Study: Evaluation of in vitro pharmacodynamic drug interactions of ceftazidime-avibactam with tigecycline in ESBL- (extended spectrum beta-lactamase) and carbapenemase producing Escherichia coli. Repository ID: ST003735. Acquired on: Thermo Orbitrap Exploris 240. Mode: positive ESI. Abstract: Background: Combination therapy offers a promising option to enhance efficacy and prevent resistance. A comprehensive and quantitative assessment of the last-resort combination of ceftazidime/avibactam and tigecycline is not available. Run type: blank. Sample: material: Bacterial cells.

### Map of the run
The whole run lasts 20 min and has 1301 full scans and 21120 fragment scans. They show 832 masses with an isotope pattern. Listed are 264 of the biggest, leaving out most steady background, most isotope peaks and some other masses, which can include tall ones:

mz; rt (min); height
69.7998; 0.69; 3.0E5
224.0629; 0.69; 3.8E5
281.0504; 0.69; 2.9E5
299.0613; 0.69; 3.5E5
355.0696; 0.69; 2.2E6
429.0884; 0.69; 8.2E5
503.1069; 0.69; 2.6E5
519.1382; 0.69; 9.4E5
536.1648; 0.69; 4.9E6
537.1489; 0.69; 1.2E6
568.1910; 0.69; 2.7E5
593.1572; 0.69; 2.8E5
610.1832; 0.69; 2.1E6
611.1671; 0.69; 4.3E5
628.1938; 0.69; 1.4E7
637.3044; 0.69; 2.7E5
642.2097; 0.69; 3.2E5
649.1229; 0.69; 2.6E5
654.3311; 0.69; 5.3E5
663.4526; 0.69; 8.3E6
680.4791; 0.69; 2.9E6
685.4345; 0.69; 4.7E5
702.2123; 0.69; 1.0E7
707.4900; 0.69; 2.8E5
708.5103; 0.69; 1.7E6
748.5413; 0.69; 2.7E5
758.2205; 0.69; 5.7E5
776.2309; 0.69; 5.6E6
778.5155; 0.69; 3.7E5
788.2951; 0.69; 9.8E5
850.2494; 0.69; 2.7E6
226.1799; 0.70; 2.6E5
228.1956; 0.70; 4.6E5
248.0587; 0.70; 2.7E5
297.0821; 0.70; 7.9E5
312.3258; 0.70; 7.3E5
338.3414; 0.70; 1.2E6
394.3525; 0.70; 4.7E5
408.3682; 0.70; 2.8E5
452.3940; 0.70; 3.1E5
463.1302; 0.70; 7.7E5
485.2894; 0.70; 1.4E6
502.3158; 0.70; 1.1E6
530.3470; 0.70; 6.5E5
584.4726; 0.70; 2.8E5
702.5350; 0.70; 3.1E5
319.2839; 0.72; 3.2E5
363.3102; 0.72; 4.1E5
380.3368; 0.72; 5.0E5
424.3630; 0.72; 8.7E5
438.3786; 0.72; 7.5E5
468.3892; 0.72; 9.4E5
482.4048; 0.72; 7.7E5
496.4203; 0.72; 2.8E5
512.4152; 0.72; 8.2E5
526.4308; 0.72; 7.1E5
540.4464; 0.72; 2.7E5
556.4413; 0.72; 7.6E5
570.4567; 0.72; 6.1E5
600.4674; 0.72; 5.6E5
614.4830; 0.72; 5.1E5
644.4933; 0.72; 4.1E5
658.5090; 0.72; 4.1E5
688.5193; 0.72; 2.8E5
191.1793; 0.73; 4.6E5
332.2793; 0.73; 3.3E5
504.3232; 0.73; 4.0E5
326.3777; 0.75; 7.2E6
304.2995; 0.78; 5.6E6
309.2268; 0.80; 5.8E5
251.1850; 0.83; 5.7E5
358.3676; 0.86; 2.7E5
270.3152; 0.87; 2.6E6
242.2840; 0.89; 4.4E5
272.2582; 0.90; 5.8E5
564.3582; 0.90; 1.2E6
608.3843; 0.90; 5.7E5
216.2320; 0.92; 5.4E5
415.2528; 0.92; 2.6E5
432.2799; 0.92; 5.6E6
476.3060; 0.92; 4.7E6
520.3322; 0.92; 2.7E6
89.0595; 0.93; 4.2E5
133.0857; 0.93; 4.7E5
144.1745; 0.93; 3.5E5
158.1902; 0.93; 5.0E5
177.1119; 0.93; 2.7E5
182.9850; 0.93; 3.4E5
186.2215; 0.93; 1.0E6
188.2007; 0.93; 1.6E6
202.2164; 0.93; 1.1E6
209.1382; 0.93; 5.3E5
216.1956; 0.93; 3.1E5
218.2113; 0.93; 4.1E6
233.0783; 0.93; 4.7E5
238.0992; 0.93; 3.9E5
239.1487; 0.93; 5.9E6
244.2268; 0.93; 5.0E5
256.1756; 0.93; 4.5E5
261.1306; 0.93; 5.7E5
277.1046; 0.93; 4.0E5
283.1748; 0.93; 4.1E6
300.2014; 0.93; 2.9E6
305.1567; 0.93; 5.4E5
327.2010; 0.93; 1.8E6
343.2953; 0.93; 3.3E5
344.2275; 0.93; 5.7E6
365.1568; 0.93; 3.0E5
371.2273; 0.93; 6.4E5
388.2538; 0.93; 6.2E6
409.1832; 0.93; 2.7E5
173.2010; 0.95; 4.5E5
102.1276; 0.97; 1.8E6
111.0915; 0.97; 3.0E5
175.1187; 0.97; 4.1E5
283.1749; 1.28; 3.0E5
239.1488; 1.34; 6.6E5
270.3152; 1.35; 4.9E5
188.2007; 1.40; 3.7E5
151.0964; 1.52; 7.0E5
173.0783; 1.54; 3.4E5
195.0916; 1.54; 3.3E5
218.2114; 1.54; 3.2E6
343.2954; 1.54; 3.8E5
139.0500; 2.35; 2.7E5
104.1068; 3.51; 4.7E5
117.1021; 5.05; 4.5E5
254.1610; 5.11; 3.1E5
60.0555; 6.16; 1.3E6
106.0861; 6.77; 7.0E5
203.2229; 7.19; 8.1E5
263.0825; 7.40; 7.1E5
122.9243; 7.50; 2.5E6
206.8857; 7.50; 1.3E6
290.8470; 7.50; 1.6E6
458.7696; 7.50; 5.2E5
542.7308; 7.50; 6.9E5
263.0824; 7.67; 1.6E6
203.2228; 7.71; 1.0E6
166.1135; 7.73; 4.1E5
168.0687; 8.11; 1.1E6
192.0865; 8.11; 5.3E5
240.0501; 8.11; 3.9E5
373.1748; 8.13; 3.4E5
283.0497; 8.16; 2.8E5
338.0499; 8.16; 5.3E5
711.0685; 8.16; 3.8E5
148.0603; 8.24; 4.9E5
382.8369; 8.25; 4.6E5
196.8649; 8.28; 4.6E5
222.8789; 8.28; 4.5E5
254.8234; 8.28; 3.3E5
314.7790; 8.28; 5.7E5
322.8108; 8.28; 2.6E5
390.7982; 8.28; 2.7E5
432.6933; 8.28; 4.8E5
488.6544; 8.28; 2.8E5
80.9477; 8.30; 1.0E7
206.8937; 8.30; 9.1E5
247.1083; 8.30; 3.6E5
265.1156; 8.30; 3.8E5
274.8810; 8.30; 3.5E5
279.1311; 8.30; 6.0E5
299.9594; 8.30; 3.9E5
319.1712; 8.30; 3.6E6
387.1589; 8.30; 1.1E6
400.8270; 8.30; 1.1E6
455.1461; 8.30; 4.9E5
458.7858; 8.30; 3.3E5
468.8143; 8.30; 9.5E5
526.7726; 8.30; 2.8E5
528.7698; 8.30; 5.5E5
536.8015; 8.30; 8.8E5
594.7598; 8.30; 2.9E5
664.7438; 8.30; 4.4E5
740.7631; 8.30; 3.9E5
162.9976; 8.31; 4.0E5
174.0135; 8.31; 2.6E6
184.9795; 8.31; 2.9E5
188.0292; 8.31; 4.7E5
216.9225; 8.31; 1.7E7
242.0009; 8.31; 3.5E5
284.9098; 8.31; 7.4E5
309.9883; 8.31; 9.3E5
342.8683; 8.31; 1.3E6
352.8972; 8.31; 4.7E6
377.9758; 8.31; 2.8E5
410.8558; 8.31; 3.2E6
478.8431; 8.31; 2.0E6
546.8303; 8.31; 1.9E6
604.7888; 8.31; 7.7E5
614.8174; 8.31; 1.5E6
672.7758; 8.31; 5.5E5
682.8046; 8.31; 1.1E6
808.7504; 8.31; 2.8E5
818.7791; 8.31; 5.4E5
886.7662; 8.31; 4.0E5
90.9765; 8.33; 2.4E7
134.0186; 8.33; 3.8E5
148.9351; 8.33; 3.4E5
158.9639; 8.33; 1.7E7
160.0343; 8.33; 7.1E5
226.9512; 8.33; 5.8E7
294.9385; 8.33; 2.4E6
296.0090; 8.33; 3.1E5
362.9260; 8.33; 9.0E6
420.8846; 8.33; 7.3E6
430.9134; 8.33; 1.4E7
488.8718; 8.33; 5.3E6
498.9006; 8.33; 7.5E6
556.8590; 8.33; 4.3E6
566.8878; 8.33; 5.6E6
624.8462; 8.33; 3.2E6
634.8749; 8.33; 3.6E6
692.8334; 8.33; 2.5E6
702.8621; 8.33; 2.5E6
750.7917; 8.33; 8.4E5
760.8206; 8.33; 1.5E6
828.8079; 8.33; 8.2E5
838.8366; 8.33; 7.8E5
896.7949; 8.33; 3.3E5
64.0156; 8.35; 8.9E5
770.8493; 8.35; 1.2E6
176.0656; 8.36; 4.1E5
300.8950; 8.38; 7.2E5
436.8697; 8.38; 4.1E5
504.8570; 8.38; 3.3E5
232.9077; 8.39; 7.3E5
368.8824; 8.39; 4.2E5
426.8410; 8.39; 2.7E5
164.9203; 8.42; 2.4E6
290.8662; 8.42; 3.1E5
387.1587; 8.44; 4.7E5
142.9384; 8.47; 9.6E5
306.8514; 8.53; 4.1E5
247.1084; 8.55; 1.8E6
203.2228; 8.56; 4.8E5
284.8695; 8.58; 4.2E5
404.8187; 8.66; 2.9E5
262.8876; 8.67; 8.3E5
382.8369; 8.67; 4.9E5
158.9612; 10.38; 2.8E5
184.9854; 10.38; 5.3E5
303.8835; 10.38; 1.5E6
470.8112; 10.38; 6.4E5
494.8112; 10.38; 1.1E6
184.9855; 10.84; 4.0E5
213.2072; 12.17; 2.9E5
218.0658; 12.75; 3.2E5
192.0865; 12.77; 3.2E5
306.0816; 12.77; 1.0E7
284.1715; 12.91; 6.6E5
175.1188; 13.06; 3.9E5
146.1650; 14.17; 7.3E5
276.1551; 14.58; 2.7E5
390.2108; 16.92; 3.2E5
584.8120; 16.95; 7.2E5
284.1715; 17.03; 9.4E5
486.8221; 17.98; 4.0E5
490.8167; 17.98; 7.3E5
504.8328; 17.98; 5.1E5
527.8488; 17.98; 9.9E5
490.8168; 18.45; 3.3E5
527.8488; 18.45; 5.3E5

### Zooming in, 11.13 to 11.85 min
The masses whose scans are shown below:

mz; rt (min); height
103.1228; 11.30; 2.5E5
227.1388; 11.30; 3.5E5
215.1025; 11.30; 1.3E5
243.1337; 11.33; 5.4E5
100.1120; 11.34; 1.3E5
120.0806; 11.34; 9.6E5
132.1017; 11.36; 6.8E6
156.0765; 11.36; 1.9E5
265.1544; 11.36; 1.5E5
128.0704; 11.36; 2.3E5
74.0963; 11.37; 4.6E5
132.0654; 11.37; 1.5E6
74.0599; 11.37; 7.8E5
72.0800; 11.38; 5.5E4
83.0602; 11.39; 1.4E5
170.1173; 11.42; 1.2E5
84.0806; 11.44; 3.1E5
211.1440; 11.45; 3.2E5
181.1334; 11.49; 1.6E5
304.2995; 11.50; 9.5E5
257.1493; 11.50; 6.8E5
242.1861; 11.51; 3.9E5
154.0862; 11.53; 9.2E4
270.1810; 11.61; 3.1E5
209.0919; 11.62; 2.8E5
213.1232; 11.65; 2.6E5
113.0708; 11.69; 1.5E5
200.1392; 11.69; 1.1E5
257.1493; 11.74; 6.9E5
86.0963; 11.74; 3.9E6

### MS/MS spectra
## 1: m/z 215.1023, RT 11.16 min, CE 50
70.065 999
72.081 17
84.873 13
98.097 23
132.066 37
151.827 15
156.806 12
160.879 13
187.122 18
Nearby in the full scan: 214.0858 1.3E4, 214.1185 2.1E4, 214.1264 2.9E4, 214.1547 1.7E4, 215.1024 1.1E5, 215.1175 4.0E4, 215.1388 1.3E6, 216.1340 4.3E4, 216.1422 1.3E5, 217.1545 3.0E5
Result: Ion formula C9H15N2O4+; adduct and structure open.
Assigned peaks:
- m/z 70.065 C4H8N+

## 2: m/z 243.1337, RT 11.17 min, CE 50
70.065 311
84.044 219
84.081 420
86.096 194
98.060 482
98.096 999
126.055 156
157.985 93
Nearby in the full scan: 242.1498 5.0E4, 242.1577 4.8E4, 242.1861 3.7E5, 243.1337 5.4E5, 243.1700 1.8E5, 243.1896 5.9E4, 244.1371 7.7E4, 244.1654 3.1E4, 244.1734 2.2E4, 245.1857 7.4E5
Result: Ion formula C11H19N2O4+; adduct and structure open.
Assigned peaks:
- m/z 70.065 C4H8N+
- m/z 84.044 C4H6NO+
- m/z 84.081 C5H10N+
- m/z 86.096 C5H12N+
- m/z 98.060 C5H8NO+
- m/z 98.096 C6H12N+
- m/z 126.055 C6H8NO2+

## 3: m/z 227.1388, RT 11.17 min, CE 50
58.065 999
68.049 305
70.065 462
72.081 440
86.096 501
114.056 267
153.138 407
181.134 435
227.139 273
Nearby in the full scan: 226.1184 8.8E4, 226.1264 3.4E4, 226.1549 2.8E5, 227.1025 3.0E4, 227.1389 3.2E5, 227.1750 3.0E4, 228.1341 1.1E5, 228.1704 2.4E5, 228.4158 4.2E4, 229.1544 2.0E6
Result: C11H19N2O3+; most likely C11H18N2O3 as [M+H]+. No structure assigned. Class: Carboxylic acids and derivatives.
Candidates for C11H18N2O3 [M+H]+, with the chance of each:
- cyclo(L-Leu-L-4-Hyp), CC(C)CC1NC(=O)C2CC(O)CN2C1=O, p=0.12
- CC(C)CC1NC(=O)C2C(O)CCN2C1=O, p=0.10
- CCC(C)C1NC(=O)C2C(O)CCN2C1=O, p=0.07
- CCC(C)C1NC(=O)C2CCC(O)N2C1=O, p=0.04
- Staphyloamide A, CCC(C)C1NC(=O)C2(O)CCCN2C1=O, p=0.04
- none of these, p=0.63
Assigned peaks:
- m/z 58.065 C3H8N+
- m/z 68.049 C4H6N+
- m/z 70.065 C4H8N+
- m/z 72.081 C4H10N+
- m/z 86.096 C5H12N+
- m/z 114.056 C5H8NO2+
- m/z 153.138 C9H17N2+ loss of C2H2O3
- m/z 227.139 C11H19N2O3+ (precursor)

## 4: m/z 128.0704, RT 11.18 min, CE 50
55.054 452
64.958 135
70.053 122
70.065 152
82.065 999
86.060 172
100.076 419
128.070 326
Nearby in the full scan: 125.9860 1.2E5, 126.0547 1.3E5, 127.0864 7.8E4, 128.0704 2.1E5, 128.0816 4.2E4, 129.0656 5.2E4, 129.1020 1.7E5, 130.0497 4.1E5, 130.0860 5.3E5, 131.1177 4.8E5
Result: Ion formula C6H10NO2+; adduct and structure open.
Assigned peaks:
- m/z 55.054 C4H7+ loss of C2H3NO2
- m/z 70.065 C4H8N+ loss of C2H2O2
- m/z 82.065 C5H8N+ loss of CH2O2
- m/z 86.060 C4H8NO+ loss of C2H2O
- m/z 100.076 C5H10NO+ loss of CO
- m/z 128.070 C6H10NO2+ (precursor)

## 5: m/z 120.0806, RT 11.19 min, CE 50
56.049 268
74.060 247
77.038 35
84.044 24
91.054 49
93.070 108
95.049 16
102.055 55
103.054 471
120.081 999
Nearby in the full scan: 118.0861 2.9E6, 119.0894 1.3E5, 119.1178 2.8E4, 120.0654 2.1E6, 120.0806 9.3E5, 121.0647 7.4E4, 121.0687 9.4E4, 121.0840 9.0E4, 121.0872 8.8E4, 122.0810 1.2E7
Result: Ion formula C8H10N+; adduct and structure open. May be an in-source fragment.
Assigned peaks:
- m/z 56.049 C3H6N+ loss of C5H4
- m/z 77.038 C6H5+ loss of C2H5N
- m/z 91.054 C7H7+ loss of CH3N
- m/z 93.070 C7H9+ loss of HCN
- m/z 103.054 C8H7+ loss of NH3
- m/z 120.081 C8H10N+ (precursor)

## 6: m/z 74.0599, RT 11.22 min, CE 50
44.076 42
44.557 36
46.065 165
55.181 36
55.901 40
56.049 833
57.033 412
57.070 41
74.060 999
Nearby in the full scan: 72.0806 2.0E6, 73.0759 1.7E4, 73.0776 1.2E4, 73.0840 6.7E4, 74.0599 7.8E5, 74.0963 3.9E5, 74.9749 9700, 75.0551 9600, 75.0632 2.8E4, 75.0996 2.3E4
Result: C3H8NO+; most likely C3H7NO as [M+H]+. No structure assigned.
Candidates for C3H7NO [M+H]+, with the chance of each:
- Aminoacetone, CC(=O)CN, p=0.39
- Propanamide, CCC(N)=O, p=0.09
- 2-aminoprop-2-en-1-ol, C=C(N)CO, p=0.03
- none of these, p=0.49
Assigned peaks:
- m/z 46.065 C2H8N+ loss of CO
- m/z 56.049 C3H6N+ loss of H2O
- m/z 57.033 C3H5O+ loss of NH3
- m/z 74.060 C3H8NO+ (precursor)

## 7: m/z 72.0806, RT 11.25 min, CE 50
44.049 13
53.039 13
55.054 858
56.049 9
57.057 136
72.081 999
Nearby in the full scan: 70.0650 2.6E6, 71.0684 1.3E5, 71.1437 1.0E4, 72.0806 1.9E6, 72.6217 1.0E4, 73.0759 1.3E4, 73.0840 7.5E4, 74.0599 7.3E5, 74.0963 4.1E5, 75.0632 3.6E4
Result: Ion formula C4H10N+; adduct and structure open. May be an in-source fragment.
Assigned peaks:
- m/z 55.054 C4H7+ loss of NH3
- m/z 72.081 C4H10N+ (precursor)

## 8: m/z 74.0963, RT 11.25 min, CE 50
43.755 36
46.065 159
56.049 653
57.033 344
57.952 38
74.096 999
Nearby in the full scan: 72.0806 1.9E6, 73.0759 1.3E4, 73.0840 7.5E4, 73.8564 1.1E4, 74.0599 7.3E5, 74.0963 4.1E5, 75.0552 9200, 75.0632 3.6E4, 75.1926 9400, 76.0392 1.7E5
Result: C4H12N+; most likely C4H11N as [M+H]+. No structure assigned. The spectrum may be mixed.

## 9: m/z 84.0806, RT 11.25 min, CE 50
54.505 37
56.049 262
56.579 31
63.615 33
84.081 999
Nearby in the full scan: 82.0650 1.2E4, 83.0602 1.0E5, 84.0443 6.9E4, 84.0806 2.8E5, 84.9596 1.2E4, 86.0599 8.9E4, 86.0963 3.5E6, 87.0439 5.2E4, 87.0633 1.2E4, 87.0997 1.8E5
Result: C5H10N+; most likely C5H9N as [M+H]+. No structure assigned. A better scan would help confirm this.
Candidates, with the chance of each:
- Pentanenitrile, CCCCC#N as [M+H]+, p=0.17
- Prolinol, OCC1CCCN1 as [M+H-H2O]+, p=0.03
- none of these, p=0.80
Assigned peaks:
- m/z 56.049 C3H6N+ loss of C2H4
- m/z 84.081 C5H10N+ (precursor)

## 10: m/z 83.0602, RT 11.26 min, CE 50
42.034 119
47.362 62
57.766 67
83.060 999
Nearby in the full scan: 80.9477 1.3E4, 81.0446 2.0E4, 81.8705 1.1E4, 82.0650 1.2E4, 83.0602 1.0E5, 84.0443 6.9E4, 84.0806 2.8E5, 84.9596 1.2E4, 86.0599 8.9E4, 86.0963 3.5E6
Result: Ion formula C4H7N2+; adduct and structure open. May be an in-source fragment.

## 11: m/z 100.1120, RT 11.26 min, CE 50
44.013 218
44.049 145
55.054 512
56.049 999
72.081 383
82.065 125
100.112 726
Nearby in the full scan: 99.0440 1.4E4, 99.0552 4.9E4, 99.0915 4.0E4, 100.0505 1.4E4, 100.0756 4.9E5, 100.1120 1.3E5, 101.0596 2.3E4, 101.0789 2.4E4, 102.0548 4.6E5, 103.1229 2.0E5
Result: C6H14N+; most likely C6H13N as [M+H]+. No structure assigned. The spectrum may be mixed.
Candidates for C6H13N [M+H]+, with the chance of each:
- Cyclohexylamine, NC1CCCCC1, p=0.05
- 4-Methylpiperidine, CC1CCNCC1, p=0.05
- Hexamethyleneimine, C1CCCNCC1, p=0.04
- none of these, p=0.86
Assigned peaks:
- m/z 44.049 C2H6N+ loss of C4H8
- m/z 55.054 C4H7+ loss of C2H7N
- m/z 56.049 C3H6N+ loss of C3H8
- m/z 72.081 C4H10N+ loss of C2H4
- m/z 100.112 C6H14N+ (precursor)

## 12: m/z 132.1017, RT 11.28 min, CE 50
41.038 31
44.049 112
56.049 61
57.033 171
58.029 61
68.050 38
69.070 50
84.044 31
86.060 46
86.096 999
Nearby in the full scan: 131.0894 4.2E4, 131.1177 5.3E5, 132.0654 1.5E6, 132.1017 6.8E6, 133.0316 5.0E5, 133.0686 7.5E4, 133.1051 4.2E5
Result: C6H13NO2, [M+H]+: Leucine or an isomer (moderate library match). CC(C)CC(N)C(=O)O Could also be Norleucine (CCCCC(N)C(=O)O). Belongs to Carboxylic acids and derivatives.
Assigned peaks:
- m/z 41.038 C3H5+ loss of C3H9NO2
- m/z 44.049 C2H6N+ loss of C4H8O2
- m/z 69.070 C5H9+ loss of CH5NO2
- m/z 86.096 C5H12N+ loss of CH2O2

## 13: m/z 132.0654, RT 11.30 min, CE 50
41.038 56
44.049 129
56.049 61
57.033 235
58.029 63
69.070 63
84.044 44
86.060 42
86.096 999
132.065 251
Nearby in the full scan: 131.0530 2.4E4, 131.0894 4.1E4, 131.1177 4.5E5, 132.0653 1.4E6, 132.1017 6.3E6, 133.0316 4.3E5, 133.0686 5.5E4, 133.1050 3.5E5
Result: Ion formula C5H10NO3+; adduct and structure open. Some main peaks are unassigned, so the spectrum may be mixed. The spectrum may be mixed.

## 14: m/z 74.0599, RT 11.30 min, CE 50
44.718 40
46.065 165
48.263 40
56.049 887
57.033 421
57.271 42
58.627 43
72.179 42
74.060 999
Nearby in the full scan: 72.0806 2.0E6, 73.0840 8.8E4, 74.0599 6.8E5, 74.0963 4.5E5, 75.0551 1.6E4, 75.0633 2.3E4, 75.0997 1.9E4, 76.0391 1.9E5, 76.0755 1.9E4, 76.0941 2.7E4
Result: C3H8NO+; most likely C3H7NO as [M+H]+. No structure assigned.
Candidates for C3H7NO [M+H]+, with the chance of each:
- Aminoacetone, CC(=O)CN, p=0.39
- Propanamide, CCC(N)=O, p=0.09
- 2-aminoprop-2-en-1-ol, C=C(N)CO, p=0.03
- none of these, p=0.49
Assigned peaks:
- m/z 46.065 C2H8N+ loss of CO
- m/z 56.049 C3H6N+ loss of H2O
- m/z 57.033 C3H5O+ loss of NH3
- m/z 74.060 C3H8NO+ (precursor)

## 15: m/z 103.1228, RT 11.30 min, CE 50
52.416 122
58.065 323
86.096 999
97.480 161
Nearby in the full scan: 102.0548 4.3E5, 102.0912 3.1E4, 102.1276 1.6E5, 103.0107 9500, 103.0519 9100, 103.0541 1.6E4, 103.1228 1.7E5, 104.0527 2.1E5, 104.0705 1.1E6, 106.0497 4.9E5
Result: C5H15N2+; most likely C5H14N2 as [M+H]+. No structure assigned.
Candidates for C5H14N2 [M+H]+, with the chance of each:
- Dimethylaminopropylamine, CN(C)CCCN, p=0.07
- N-Isopropylethylenediamine, CC(C)NCCN, p=0.06
- 2-N'-ethylpropane-2,2-diamine, CCNC(C)(C)N, p=0.04
- none of these, p=0.83
Assigned peaks:
- m/z 58.065 C3H8N+ loss of C2H7N
- m/z 86.096 C5H12N+ loss of NH3

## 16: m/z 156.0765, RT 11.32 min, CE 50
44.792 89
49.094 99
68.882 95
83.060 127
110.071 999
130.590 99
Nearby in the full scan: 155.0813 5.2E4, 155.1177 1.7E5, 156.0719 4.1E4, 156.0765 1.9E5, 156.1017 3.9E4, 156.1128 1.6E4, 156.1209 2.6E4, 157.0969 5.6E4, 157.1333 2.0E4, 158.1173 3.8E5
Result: C6H10N3O2+; most likely C6H9N3O2 as [M+H]+. No structure assigned.
Candidates for C6H9N3O2 [M+H]+, with the chance of each:
- histidine, NC(Cc1c[nH]cn1)C(=O)O, p=0.26
- none of these, p=0.74
Assigned peaks:
- m/z 83.060 C4H7N2+ loss of C2H3NO2
- m/z 110.071 C5H8N3+ loss of CH2O2

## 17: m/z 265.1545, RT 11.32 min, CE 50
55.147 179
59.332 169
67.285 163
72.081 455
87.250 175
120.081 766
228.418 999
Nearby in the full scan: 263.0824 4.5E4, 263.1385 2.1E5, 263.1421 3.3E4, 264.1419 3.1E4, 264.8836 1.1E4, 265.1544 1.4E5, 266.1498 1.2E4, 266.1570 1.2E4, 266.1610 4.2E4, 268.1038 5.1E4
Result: Likely Phenylalanylvaline, CC(C)C(NC(=O)C(N)Cc1ccccc1)C(=O)O or a close isomer (C14H20N2O3, [M+H]+). Some main peaks are unassigned, so the spectrum may be mixed.

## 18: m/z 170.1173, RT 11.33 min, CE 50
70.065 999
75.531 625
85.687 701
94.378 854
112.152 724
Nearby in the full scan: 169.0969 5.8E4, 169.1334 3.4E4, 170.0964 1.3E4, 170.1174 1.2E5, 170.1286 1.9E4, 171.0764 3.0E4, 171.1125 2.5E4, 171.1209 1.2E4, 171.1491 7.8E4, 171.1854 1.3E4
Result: Ion formula C9H16NO2+; adduct and structure open. A better scan would help confirm this. Some main peaks are unassigned, so the spectrum may be mixed.

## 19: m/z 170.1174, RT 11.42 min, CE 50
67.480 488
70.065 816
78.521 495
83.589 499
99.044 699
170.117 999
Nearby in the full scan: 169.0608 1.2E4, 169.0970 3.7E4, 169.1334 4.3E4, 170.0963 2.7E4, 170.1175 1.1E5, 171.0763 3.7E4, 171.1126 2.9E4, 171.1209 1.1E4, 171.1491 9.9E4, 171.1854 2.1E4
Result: C9H16NO2+; most likely C9H15NO2 as [M+H]+. No structure assigned.
Candidates for C9H15NO2 [M+H]+, with the chance of each:
- 2-methyl-4-pyrrolidin-1-ylbut-2-enoic acid, CC(=CCN1CCCC1)C(=O)O, p=0.32
- none of these, p=0.68
Assigned peaks:
- m/z 70.065 C4H8N+
- m/z 99.044 C5H7O2+ loss of C4H9N
- m/z 170.117 C9H16NO2+ (precursor)

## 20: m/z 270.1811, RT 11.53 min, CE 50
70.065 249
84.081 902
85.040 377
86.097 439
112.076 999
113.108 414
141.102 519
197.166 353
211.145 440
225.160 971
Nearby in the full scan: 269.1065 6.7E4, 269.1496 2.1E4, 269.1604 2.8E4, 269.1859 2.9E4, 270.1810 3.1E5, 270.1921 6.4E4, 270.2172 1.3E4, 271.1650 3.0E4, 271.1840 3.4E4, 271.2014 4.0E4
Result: Ion formula C13H24N3O3+; adduct and structure open.
Assigned peaks:
- m/z 70.065 C4H8N+
- m/z 84.081 C5H10N+
- m/z 85.040 C3H5N2O+
- m/z 86.097 C5H12N+
- m/z 112.076 C6H10NO+
- m/z 113.108 C6H13N2+
- m/z 141.102 C7H13N2O+
- m/z 211.145 C11H19N2O2+ loss of C2H5NO
- m/z 225.160 C12H21N2O2+ loss of CH3NO

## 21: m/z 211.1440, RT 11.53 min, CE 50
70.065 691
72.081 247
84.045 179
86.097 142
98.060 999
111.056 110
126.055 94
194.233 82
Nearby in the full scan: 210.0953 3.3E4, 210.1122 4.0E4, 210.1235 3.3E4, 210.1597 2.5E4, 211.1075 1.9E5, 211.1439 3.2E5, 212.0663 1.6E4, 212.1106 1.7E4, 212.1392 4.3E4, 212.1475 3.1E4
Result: Ion formula C11H19N2O2+; adduct and structure open. Class: Carboxylic acids and derivatives.
Assigned peaks:
- m/z 70.065 C4H8N+
- m/z 72.081 C4H10N+
- m/z 84.045 C4H6NO+
- m/z 86.097 C5H12N+
- m/z 98.060 C5H8NO+
- m/z 111.056 C5H7N2O+
- m/z 126.055 C6H8NO2+ loss of C5H11N

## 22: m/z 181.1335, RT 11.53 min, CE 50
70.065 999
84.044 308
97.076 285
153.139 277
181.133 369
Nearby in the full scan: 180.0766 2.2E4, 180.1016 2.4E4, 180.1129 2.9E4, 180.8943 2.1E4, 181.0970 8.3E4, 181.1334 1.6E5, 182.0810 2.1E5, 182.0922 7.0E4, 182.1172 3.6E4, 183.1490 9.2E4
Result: Ion formula C10H17N2O+; adduct and structure open.
Assigned peaks:
- m/z 70.065 C4H8N+
- m/z 84.044 C4H6NO+ loss of C6H11N
- m/z 97.076 C5H9N2+ loss of C5H8O
- m/z 153.139 C9H17N2+ loss of CO
- m/z 181.133 C10H17N2O+ (precursor)

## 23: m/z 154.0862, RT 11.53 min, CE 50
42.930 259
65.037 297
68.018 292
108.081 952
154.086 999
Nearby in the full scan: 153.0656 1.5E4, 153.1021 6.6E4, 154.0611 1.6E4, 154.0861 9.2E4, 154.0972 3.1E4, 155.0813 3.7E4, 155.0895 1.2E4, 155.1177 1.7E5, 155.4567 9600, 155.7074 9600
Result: Ion formula C8H12NO2+; adduct and structure open.
Assigned peaks:
- m/z 108.081 C7H10N+ loss of CH2O2
- m/z 154.086 C8H12NO2+ (precursor)

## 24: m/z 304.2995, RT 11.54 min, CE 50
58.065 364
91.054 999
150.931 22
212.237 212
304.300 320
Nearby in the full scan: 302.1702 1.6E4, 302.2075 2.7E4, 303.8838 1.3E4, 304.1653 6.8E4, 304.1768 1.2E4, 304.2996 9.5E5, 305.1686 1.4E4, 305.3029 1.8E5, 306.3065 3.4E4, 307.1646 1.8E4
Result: [M]+ of C21H38N: Benzododecinium, CCCCCCCCCCCC[N+](C)(C)Cc1ccccc1, or an isomer much like it. Class: Benzene and substituted derivatives.
Assigned peaks:
- m/z 58.065 C3H8N+
- m/z 91.054 C7H7+
- m/z 212.237 C14H30N+ loss of C7H8
- m/z 304.300 C21H38N+ (precursor)

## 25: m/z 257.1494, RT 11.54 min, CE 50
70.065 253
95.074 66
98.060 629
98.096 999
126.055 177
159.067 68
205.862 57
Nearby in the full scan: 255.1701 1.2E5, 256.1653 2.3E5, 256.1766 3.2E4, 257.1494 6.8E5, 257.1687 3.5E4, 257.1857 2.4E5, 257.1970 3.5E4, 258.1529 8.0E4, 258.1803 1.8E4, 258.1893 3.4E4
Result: C12H21N2O4+; most likely C12H20N2O4 as [M+H]+. No structure assigned. Class: Carboxylic acids and derivatives.
Candidates for C12H20N2O4 [M+H]+, with the chance of each:
- CCC(C)C(NC(=O)CN1CCCC1=O)C(=O)O, p=0.10
- CC(C)CC(NC(=O)C1CCCN1C=O)C(=O)O (in silico), p=0.06
- CCC(C)C(NC(=O)C1CCCN1C=O)C(=O)O (in silico), p=0.05
- CC(C)CC(NC(=O)CN1CCCC1=O)C(=O)O, p=0.03
- none of these, p=0.76
Assigned peaks:
- m/z 70.065 C4H8N+
- m/z 98.060 C5H8NO+
- m/z 98.096 C6H12N+
- m/z 126.055 C6H8NO2+

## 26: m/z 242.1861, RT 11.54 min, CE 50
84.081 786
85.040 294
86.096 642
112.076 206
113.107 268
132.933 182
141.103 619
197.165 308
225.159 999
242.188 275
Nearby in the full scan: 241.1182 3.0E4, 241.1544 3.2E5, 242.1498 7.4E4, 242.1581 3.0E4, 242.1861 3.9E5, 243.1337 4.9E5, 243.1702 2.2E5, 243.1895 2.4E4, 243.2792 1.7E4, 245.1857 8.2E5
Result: C12H24N3O2+; most likely C12H23N3O2 as [M+H]+. No structure assigned.
Candidates for C12H23N3O2 [M+H]+, with the chance of each:
- 3-(4-aminobutyl)-6-(2-methylpropyl)piperazine-2,5-dione, CC(C)CC1NC(=O)C(CCCCN)NC1=O, p=0.34
- 3-(4-aminobutyl)-6-[(2S)-butan-2-yl]piperazine-2,5-dione, CCC(C)C1NC(=O)C(CCCCN)NC1=O (in silico), p=0.12
- none of these, p=0.54
Assigned peaks:
- m/z 84.081 C5H10N+
- m/z 85.040 C3H5N2O+
- m/z 86.096 C5H12N+
- m/z 112.076 C6H10NO+
- m/z 113.107 C6H13N2+
- m/z 141.103 C7H13N2O+
- m/z 197.165 C11H21N2O+ loss of CH3NO
- m/z 225.159 C12H21N2O2+ loss of NH3
- m/z 242.188 C12H24N3O2+ (precursor)

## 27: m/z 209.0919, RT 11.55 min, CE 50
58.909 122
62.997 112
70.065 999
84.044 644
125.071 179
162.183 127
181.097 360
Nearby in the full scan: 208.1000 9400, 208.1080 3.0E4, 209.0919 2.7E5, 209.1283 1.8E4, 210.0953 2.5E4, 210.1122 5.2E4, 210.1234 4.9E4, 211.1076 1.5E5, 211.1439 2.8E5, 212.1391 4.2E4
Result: Ion formula C10H13N2O3+; adduct and structure open.
Candidates, with the chance of each:
- 1,7-diazatricyclo[7.3.0.03,7]dodecane-2,6,8-trione, O=C1C2CCC(=O)N2C(=O)C2CCCN12 as [M+H]+, p=0.21
- Cyclo(Pro-Glu), O=C(O)CCC1NC(=O)C2CCCN2C1=O as [M+H-H2O]+, p=0.10
- PyroGlu-Pro, O=C1CCC(C(=O)N2CCCC2C(=O)O)N1 as [M+H-H2O]+, p=0.06
- none of these, p=0.63
Assigned peaks:
- m/z 70.065 C4H8N+
- m/z 84.044 C4H6NO+
- m/z 125.071 C6H9N2O+ loss of C4H4O2
- m/z 181.097 C9H13N2O2+ loss of CO

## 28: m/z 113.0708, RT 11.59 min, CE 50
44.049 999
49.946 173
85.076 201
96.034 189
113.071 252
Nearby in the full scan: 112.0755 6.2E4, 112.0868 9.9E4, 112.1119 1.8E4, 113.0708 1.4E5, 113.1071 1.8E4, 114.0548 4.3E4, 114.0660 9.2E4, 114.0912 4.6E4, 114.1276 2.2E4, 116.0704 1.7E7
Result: Ion formula C5H9N2O+; adduct and structure open.
Assigned peaks:
- m/z 44.049 C2H6N+ loss of C3H3NO
- m/z 85.076 C4H9N2+ loss of CO
- m/z 113.071 C5H9N2O+ (precursor)

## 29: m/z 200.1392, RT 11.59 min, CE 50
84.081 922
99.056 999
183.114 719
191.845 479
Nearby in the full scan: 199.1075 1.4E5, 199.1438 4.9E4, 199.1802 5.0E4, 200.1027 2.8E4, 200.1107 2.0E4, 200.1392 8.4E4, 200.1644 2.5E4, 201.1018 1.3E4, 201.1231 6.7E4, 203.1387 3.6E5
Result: Ion formula C9H18N3O2+; adduct and structure open.
Candidates for C9H17N3O2 [M+H]+, with the chance of each:
- 3-(4-aminobutyl)-6-methylpiperazine-2,5-dione, CC1NC(=O)C(CCCCN)NC1=O, p=0.10
- none of these, p=0.90
Assigned peaks:
- m/z 84.081 C5H10N+
- m/z 99.056 C4H7N2O+

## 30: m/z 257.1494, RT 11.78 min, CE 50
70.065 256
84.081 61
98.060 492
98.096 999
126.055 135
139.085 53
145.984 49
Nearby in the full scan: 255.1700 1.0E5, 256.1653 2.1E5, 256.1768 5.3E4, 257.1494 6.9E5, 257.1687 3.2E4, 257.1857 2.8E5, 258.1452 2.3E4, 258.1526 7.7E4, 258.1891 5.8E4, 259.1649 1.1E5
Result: C12H21N2O4+; most likely C12H20N2O4 as [M+H]+. No structure assigned. Class: Carboxylic acids and derivatives.
Candidates for C12H20N2O4 [M+H]+, with the chance of each:
- CCC(C)C(NC(=O)CN1CCCC1=O)C(=O)O, p=0.10
- CC(C)CC(NC(=O)C1CCCN1C=O)C(=O)O (in silico), p=0.06
- CCC(C)C(NC(=O)C1CCCN1C=O)C(=O)O (in silico), p=0.05
- CC(C)CC(NC(=O)CN1CCCC1=O)C(=O)O, p=0.03
- none of these, p=0.76
Assigned peaks:
- m/z 70.065 C4H8N+
- m/z 84.081 C5H10N+
- m/z 98.060 C5H8NO+
- m/z 98.096 C6H12N+
- m/z 126.055 C6H8NO2+

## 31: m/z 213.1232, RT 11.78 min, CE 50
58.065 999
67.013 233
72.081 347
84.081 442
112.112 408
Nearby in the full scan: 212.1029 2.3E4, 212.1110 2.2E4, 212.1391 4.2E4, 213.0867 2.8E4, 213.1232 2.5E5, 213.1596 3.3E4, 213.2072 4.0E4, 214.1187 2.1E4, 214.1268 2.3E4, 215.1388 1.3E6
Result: Ion formula C10H17N2O3+; adduct and structure open.
Assigned peaks:
- m/z 58.065 C3H8N+
- m/z 72.081 C4H10N+
- m/z 84.081 C5H10N+
- m/z 112.112 C7H14N+

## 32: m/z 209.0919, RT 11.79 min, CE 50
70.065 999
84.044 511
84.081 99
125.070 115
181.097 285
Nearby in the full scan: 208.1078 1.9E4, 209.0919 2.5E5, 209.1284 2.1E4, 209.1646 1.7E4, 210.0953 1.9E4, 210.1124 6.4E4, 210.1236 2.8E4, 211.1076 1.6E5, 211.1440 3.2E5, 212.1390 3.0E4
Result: Ion formula C10H13N2O3+; adduct and structure open. Class: Carboxylic acids and derivatives.
Candidates, with the chance of each:
- 1,7-diazatricyclo[7.3.0.03,7]dodecane-2,6,8-trione, O=C1C2CCC(=O)N2C(=O)C2CCCN12 as [M+H]+, p=0.21
- Cyclo(Pro-Glu), O=C(O)CCC1NC(=O)C2CCCN2C1=O as [M+H-H2O]+, p=0.10
- PyroGlu-Pro, O=C1CCC(C(=O)N2CCCC2C(=O)O)N1 as [M+H-H2O]+, p=0.06
- none of these, p=0.63
Assigned peaks:
- m/z 70.065 C4H8N+
- m/z 84.044 C4H6NO+
- m/z 84.081 C5H10N+
- m/z 125.070 C6H9N2O+ loss of C4H4O2
- m/z 181.097 C9H13N2O2+ loss of CO

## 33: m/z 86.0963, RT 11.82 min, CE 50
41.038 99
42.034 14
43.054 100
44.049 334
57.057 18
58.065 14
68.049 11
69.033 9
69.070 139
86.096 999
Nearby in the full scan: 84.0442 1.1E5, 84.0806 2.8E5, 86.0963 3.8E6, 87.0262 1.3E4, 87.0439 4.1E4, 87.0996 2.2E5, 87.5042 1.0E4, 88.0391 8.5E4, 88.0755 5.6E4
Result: Ion formula C5H12N+; adduct and structure open. May be an in-source fragment.
Assigned peaks:
- m/z 41.038 C3H5+ loss of C2H7N
- m/z 42.034 C2H4N+ loss of C3H8
- m/z 43.054 C3H7+ loss of C2H5N
- m/z 44.049 C2H6N+ loss of C3H6
- m/z 58.065 C3H8N+ loss of C2H4
- m/z 69.070 C5H9+ loss of NH3
- m/z 86.096 C5H12N+ (precursor)

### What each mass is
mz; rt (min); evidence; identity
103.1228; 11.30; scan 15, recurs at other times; probably C5H14N2 [M+H]+ (perhaps background, or a peak's tail)
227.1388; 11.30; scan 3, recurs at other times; probably C11H18N2O3 [M+H]+ (perhaps background, or a peak's tail)
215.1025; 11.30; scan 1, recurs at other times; C9H15N2O4+ (perhaps background, or a peak's tail)
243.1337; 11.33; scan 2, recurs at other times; C11H19N2O4+ (perhaps background, or a peak's tail)
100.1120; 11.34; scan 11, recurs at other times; probably C6H13N [M+H]+ (the spectrum may be mixed) (perhaps background, or a peak's tail)
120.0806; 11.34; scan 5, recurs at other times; C8H10N+ (perhaps background, or a peak's tail)
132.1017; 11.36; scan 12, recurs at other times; tentatively Leucine or an isomer, C6H13NO2 [M+H]+ (perhaps background, or a peak's tail)
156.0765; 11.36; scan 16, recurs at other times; probably C6H9N3O2 [M+H]+ (perhaps background, or a peak's tail)
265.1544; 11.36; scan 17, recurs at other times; likely Phenylalanylvaline or an isomer, C14H20N2O3 [M+H]+ (the spectrum may be mixed) (perhaps background, or a peak's tail)
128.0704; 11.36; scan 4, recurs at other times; C6H10NO2+ (perhaps background, or a peak's tail)
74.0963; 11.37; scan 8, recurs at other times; probably C4H11N [M+H]+ (the spectrum may be mixed) (perhaps background, or a peak's tail)
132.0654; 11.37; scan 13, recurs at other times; probably C5H10NO3+ (the spectrum may be mixed) (perhaps background, or a peak's tail)
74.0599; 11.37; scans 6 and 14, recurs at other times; probably C3H7NO [M+H]+ (perhaps background, or a peak's tail)
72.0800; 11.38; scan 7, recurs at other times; C4H10N+ (perhaps background, or a peak's tail)
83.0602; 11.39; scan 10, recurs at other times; probably C4H7N2+ (perhaps background, or a peak's tail)
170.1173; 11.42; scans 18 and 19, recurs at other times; probably C9H15NO2 [M+H]+ (perhaps background, or a peak's tail)
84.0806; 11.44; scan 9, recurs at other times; probably C5H9N [M+H]+ (perhaps background, or a peak's tail)
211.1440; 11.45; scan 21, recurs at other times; C11H19N2O2+ (perhaps background, or a peak's tail)
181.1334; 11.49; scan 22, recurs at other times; C10H17N2O+ (perhaps background, or a peak's tail)
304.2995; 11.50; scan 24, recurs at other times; Benzododecinium or an isomer, C21H38N [M]+, usually a lab contaminant (perhaps background, or a peak's tail)
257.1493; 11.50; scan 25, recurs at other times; probably C12H20N2O4 [M+H]+ (perhaps background, or a peak's tail)
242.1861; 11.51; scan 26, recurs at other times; probably C12H23N3O2 [M+H]+ (perhaps background, or a peak's tail)
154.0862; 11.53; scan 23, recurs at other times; C8H12NO2+ (perhaps background, or a peak's tail)
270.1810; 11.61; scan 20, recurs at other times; C13H24N3O3+ (perhaps background, or a peak's tail)
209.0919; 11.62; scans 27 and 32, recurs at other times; C10H13N2O3+ (perhaps background, or a peak's tail)
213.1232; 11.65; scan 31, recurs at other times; C10H17N2O3+ (perhaps background, or a peak's tail)
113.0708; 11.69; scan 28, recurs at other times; C5H9N2O+ (perhaps background, or a peak's tail)
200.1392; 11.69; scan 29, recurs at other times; C9H18N3O2+ (perhaps background, or a peak's tail)
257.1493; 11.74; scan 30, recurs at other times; probably C12H20N2O4 [M+H]+ (perhaps background, or a peak's tail)
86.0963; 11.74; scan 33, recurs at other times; C5H12N+ (perhaps background, or a peak's tail)